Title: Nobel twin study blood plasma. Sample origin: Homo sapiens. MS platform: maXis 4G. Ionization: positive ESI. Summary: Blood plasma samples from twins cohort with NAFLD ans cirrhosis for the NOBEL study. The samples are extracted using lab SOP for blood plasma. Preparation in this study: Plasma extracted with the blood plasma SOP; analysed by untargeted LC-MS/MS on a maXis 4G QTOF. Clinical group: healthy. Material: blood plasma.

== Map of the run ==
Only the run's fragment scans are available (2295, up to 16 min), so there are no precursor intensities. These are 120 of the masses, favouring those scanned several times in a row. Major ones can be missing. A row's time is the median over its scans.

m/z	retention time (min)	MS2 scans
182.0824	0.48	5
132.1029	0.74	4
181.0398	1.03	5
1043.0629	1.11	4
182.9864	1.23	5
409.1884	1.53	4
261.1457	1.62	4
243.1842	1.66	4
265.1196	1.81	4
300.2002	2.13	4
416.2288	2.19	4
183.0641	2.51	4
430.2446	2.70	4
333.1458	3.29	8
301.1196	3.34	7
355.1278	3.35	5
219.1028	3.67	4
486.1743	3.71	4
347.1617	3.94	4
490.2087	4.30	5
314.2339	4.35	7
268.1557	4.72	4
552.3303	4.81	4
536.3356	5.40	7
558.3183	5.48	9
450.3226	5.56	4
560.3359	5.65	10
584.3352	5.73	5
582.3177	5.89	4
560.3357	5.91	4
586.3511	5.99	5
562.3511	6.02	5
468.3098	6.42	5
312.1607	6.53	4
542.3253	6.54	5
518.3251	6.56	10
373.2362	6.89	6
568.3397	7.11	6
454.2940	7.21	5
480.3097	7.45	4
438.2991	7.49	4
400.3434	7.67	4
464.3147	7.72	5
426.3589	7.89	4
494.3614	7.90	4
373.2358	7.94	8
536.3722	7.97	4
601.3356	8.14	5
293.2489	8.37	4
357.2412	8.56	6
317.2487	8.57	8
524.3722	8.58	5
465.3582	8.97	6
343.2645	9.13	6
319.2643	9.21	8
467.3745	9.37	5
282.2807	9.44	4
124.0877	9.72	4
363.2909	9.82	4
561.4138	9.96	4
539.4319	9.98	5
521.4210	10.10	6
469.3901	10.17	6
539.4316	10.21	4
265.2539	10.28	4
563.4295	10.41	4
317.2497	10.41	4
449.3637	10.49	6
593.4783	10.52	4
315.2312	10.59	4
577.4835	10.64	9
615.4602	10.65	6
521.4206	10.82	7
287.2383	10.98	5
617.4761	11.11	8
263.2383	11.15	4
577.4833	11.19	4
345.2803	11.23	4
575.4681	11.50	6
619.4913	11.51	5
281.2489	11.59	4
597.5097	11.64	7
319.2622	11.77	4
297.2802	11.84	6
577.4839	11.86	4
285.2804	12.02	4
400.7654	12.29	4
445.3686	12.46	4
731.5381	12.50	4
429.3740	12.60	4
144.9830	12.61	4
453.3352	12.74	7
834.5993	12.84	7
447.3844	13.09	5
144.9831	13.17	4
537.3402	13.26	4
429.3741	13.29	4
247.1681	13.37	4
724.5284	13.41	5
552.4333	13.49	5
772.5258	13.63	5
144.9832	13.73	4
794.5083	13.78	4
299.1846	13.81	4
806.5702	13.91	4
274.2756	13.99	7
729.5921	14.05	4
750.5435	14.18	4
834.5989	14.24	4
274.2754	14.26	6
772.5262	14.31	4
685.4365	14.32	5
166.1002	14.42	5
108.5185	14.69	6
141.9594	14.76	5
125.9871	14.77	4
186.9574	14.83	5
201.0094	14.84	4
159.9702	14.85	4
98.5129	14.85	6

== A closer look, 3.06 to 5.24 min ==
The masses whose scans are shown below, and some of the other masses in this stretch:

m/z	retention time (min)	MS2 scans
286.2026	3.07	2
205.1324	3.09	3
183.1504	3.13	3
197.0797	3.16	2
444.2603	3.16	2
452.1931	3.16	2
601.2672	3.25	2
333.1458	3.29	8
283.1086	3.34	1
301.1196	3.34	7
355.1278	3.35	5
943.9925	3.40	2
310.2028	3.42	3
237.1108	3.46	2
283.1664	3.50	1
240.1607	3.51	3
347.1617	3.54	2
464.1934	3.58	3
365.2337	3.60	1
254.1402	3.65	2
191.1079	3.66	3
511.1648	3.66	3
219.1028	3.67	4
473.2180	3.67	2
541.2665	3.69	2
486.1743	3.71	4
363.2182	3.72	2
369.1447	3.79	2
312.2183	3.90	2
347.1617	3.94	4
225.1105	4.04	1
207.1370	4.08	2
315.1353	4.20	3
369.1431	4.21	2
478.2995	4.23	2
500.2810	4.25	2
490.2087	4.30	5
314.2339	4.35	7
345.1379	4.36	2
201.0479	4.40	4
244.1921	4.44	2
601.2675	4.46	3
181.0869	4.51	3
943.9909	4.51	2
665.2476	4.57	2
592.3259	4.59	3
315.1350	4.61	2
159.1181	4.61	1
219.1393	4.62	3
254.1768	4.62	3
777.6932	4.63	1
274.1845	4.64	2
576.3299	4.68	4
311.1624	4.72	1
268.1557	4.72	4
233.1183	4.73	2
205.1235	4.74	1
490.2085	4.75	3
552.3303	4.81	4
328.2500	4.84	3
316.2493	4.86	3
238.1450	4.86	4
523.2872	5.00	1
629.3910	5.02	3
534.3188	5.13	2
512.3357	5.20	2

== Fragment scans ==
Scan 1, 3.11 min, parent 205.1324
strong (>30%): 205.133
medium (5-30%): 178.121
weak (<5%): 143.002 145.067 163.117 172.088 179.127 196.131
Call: Ion formula C10H18N2NaO+; adduct and structure open. Confidence 0.94.

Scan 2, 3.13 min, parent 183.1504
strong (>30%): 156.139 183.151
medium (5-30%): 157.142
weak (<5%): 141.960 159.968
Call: Ion C10H19N2O+, likely [M+H]+ of C10H18N2O; structure open. Confidence 0.99.

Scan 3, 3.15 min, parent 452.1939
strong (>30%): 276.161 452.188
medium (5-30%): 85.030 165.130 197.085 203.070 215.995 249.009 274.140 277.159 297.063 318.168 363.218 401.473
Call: Neutral losses: C6H8O6 to 276.161. By mass alone: 165.130 C11H17O+, 85.030 C4H5O2+. No formula scored well. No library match.

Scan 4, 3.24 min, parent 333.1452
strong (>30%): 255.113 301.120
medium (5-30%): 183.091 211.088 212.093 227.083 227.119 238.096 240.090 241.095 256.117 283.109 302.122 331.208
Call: Ion C17H21N2O5+, likely [M+H]+ of C17H20N2O5; structure open. Confidence 0.94.

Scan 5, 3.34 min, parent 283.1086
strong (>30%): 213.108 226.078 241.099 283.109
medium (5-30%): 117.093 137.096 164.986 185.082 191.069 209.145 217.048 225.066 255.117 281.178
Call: Neutral losses: C2H2O to 241.099. Assigned product ions: 241.099 C14H13N2O2+, 225.066 C13H9N2O2+. Ion C16H15N2O3+, likely [M+H]+ of C16H14N2O3; structure open.

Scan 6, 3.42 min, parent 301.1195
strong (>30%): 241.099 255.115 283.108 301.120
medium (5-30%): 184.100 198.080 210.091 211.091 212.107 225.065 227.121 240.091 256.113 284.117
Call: Ion formula C16H17N2O4+; adduct and structure open. Confidence 0.98.

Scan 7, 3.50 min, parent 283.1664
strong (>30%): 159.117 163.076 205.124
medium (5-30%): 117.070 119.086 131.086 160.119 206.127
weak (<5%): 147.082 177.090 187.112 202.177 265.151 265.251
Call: Peaks explained: 205.124 C13H17O2+, 159.117 C12H15+. Ion C14H23N2O4+, likely [M+NH4]+ of C14H19NO4; structure open. Confidence 0.92.

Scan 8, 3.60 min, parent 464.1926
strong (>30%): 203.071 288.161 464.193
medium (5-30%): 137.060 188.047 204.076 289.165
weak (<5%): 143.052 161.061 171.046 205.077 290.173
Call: Ion C23H30NO9+, likely [M+H]+ of C23H29NO9; structure open. Confidence 0.96. Class: Organooxygen compounds.
Structure candidates for C23H29NO9 [M+H]+, most likely first:
  COc1cc(C=CC=CC(=O)N2CCCCC2)ccc1OC1OC(C(=O)O)C(O)C(O)C1O (in silico) 21%
  COc1ccc(C=CC=CC(=O)N2CCCCC2)cc1OC1OC(C(=O)O)C(O)C(O)C1O (in silico) 3%
  not listed 76%

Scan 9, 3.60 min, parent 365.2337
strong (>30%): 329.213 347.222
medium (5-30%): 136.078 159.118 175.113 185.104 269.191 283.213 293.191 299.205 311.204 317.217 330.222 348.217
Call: Peaks explained: 347.222 C21H31O4+, 329.213 C21H29O3+. Ion formula C21H33O5+; adduct and structure open. Confidence 0.98.
Structure candidates for C21H32O5 [M+H]+, most likely first:
  18-Hydroxy-11-dehydrotetrahydrocorticosterone, CC12CCC(O)CC1CCC1C2C(=O)CC2(CO)C(C(=O)CO)CCC12 6%
  Tetrahydrocortisone, CC12CCC(O)CC1CCC1C2C(=O)CC2(C)C1CCC2(O)C(=O)CO 4%
  not listed 90%

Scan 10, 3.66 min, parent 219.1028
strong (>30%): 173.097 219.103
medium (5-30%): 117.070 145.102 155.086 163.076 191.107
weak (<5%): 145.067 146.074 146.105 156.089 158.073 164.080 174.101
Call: Ion formula C13H15O3+; adduct and structure open. Confidence 1.00. Class: Phenylpropanoic acids.

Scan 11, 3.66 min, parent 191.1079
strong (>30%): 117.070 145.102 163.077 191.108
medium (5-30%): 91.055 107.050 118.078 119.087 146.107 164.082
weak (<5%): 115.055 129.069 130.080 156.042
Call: Ion formula C12H15O2+; adduct and structure open. Possibly formed in the source. Confidence 1.00.

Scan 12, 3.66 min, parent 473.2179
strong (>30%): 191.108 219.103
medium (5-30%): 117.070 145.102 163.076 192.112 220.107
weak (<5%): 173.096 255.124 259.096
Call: Fragment formulas: 219.103 C13H15O3+, 191.108 C12H15O2+. Ion formula C26H33O8+; adduct and structure open. Confidence 0.98. Class: Phenylpropanoic acids.

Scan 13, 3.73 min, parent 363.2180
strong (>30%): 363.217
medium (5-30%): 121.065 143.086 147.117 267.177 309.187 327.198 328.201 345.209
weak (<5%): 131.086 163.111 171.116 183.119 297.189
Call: Assigned product ions: 327.198 C21H27O3+, 309.187 C21H25O2+, 121.065 C8H9O+. C21H30O5, [M+H]+: Hydrocortisone or an isomer (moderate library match). CC12CCC(=O)C=C1CCC1C2C(O)CC2(C)C1CCC2(O)C(=O)CO

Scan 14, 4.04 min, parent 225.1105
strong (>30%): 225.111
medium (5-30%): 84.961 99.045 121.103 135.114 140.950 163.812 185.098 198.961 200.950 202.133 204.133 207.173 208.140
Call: Ion formula C10H18NaO4+; adduct and structure open. Another ion of the same compound would help confirm this. Much of the strong signal is not assigned to this ion.

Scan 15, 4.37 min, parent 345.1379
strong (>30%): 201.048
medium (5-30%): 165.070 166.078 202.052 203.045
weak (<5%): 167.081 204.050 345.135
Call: Tentatively De(carboxymethoxy) cetirizine acetic acid, O=C(O)CN1CCN(C(c2ccccc2)c2ccc(Cl)cc2)CC1 or a related isomer (C19H21ClN2O2, [M+H]+). Confidence 0.53. Class: Benzene and substituted derivatives.
Structure candidates for C19H21ClN2O2 [M+H]+, most likely first:
  De(carboxymethoxy) cetirizine acetic acid, O=C(O)CN1CCN(C(c2ccccc2)c2ccc(Cl)cc2)CC1 46%
  not listed 54%

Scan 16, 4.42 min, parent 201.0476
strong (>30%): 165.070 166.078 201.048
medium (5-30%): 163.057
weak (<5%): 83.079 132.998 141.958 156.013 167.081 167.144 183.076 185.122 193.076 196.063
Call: Neutral losses: HCl to 165.070. Ion formula C13H10Cl+; adduct and structure open. A better scan would help confirm this. Confidence 0.97.
Structure candidates for C13H11ClO [M+H-H2O]+, most likely first:
  4-Chlorobenzhydrol, OC(c1ccccc1)c1ccc(Cl)cc1 37%
  (2-chlorophenyl)(phenyl)methanol, OC(c1ccccc1)c1ccccc1Cl 20%
  not listed 43%

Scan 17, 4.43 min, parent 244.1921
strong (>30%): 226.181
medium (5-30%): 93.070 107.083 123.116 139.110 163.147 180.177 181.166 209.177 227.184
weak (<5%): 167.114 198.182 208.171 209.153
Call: Ion C13H26NO3+, likely [M+H]+ of C13H25NO3; structure open. Confidence 0.92.

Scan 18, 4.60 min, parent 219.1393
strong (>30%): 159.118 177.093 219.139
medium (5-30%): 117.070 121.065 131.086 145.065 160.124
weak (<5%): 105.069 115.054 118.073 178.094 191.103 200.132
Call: Ion formula C14H19O2+; adduct and structure open. Confidence 1.00.

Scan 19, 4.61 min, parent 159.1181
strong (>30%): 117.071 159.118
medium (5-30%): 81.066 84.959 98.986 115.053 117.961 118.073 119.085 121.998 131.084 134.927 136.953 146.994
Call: Neutral losses: C3H6 to 117.071. Tentative composition C12H15+. A better scan would help confirm this.

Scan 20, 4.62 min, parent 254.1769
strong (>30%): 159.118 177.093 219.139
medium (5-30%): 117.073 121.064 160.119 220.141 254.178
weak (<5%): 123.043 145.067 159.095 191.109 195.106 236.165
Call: Ion C14H24NO3+, likely [M+NH4]+ of C14H20O3; structure open. Confidence 0.97. Class: Prenol lipids.

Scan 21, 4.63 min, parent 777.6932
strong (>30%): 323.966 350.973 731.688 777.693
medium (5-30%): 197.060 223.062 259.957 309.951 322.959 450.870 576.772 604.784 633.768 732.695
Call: Neutral losses: CH2O2 to 731.688. Ion formula C47H94NaO6+; adduct and structure open. Much of the strong signal is not assigned to this ion.

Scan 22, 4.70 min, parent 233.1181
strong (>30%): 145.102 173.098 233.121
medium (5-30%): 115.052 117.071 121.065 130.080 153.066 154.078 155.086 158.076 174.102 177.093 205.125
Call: Fragment formulas: 173.098 C12H13O+, 145.102 C11H13+. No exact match. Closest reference: Ibuprofen carboxy acid, CC(Cc1ccc(C(C)C(=O)O)cc1)C(=O)O ([M+H-H2O]+ 219.1016), shifted by +14.0157 (+CH2). (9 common, 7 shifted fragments) That gives C14H17O3+. The formula is firmer than the structure.

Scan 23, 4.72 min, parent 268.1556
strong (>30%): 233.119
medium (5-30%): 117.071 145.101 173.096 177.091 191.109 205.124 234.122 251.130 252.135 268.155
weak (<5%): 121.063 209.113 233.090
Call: Ion C14H22NO4+, likely [M+NH4]+ of C14H18O4; structure open. Confidence 0.97.
Structure candidates for C14H18O4 [M+NH4]+, most likely first:
  COC(=O)C(C)c1ccc(CC(C)C(=O)O)cc1 (in silico) 17%
  not listed 83%

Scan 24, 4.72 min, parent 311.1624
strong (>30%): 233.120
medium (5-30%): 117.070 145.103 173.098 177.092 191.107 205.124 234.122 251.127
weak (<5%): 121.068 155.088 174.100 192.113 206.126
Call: By mass alone: 145.103 C11H13+. Tentative formulas, best first: C15H23N2O5+ 0.11. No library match.

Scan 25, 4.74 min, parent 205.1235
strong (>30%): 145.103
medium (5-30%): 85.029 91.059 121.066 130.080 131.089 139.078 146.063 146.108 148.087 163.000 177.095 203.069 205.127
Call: Neutral losses: C2H4O2 to 145.103. Tentative composition C13H17O2+. Confidence 0.71.

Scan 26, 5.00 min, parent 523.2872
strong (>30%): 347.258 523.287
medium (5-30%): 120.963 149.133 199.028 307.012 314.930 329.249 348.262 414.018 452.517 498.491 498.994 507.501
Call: Neutral losses: C6H8O6 to 347.258. Tentative composition C26H44NaO9+. A better scan would help confirm this.

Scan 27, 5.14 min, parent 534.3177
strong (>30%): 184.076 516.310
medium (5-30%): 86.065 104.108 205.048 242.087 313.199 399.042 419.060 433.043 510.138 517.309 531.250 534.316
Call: Neutral losses: H2O to 516.310. Tentatively the lipid PC 18:2 (C26H48NO8P, [M+H]+). A better scan would help confirm this. Confidence 0.54.

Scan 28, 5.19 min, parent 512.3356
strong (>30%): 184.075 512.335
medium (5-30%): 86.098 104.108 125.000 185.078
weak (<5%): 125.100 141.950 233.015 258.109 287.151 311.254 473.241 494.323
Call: Tentatively the lipid LPC 16:0;O (C24H50NO8P, [M+H]+). Confidence 0.93.

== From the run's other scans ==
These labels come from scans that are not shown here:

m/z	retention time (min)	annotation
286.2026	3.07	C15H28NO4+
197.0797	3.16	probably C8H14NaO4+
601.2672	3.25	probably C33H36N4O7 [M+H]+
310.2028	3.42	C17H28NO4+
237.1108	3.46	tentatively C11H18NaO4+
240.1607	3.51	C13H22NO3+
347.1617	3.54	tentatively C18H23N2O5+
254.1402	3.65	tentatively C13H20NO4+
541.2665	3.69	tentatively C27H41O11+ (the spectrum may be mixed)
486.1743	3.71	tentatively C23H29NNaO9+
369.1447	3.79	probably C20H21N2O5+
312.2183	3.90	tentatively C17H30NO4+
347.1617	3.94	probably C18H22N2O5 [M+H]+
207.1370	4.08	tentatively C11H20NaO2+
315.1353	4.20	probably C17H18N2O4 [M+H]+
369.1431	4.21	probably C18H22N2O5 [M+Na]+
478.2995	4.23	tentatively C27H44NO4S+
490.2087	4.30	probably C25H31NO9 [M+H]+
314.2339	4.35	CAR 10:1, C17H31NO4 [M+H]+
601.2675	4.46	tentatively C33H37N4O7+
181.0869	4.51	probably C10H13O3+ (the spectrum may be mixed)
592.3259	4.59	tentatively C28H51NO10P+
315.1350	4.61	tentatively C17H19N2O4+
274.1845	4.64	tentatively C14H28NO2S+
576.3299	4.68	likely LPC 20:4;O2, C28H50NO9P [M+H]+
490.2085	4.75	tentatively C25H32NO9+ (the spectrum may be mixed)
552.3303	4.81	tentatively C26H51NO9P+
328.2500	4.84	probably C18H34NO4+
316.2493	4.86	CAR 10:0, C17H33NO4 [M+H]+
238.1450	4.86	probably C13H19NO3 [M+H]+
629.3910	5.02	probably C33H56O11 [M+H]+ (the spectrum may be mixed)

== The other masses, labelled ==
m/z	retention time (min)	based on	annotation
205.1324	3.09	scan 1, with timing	probably [M+Na]+ of the molecule that gives 183.1504 (C10H18N2O)
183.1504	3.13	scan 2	probably C10H18N2O [M+H]+
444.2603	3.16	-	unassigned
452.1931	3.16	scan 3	unassigned
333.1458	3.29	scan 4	probably C17H20N2O5 [M+H]+
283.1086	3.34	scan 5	probably C16H14N2O3 [M+H]+
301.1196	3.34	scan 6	C16H17N2O4+
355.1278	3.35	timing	probably [M+Na]+ of the molecule that gives 333.1458 (C17H20N2O5)
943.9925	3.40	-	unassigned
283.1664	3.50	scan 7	probably C14H19NO4 [M+NH4]+
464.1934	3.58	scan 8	probably C23H29NO9 [M+H]+
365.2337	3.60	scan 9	C21H33O5+
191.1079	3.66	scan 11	C12H15O2+
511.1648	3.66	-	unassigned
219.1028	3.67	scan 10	C13H15O3+
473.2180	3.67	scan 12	C26H33O8+
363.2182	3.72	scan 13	tentatively Hydrocortisone or an isomer, C21H30O5 [M+H]+
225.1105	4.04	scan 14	probably C10H18NaO4+ (the spectrum may be mixed)
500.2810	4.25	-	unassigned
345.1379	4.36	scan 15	tentatively De(carboxymethoxy) cetirizine acetic acid or an isomer, C19H21ClN2O2 [M+H]+
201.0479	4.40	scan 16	probably C13H10Cl+
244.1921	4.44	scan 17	probably C13H25NO3 [M+H]+
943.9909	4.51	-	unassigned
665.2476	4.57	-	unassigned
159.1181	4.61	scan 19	tentatively C12H15+
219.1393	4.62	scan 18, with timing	probably [M+H-H2O]+ of the molecule that gives 254.1768 (C14H20O3)
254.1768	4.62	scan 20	probably C14H20O3 [M+NH4]+
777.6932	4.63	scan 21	probably C47H94NaO6+ (the spectrum may be mixed)
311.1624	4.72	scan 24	unassigned
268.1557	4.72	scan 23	probably C14H18O4 [M+NH4]+
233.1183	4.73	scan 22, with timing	probably [M+H-H2O]+ of the molecule that gives 268.1557 (C14H18O4)
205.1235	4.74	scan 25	tentatively C13H17O2+
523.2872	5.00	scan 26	tentatively C26H44NaO9+
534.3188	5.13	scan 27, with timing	tentatively PC 18:2, C26H48NO8P [M+H]+, though it may just be [M+Na]+ of the molecule that gives 512.3357 (tentatively LPC 16:0;O)
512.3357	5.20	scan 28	tentatively LPC 16:0;O, C24H50NO8P [M+H]+

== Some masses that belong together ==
- At 3.13 min, 2 masses probably come from one molecule, C10H18N2O: 183.1504 [M+H]+ and 205.1324 [M+Na]+.
- At 3.29 min, 2 masses probably come from one molecule, C17H20N2O5: 333.1458 [M+H]+ and 355.1278 [M+Na]+.
- At 4.62 min, 2 masses probably come from one molecule, C14H20O3: 254.1768 [M+NH4]+ and 219.1393 [M+H-H2O]+.
- At 4.72 min, 2 masses probably come from one molecule, C14H18O4: 268.1557 [M+NH4]+ and 233.1183 [M+H-H2O]+.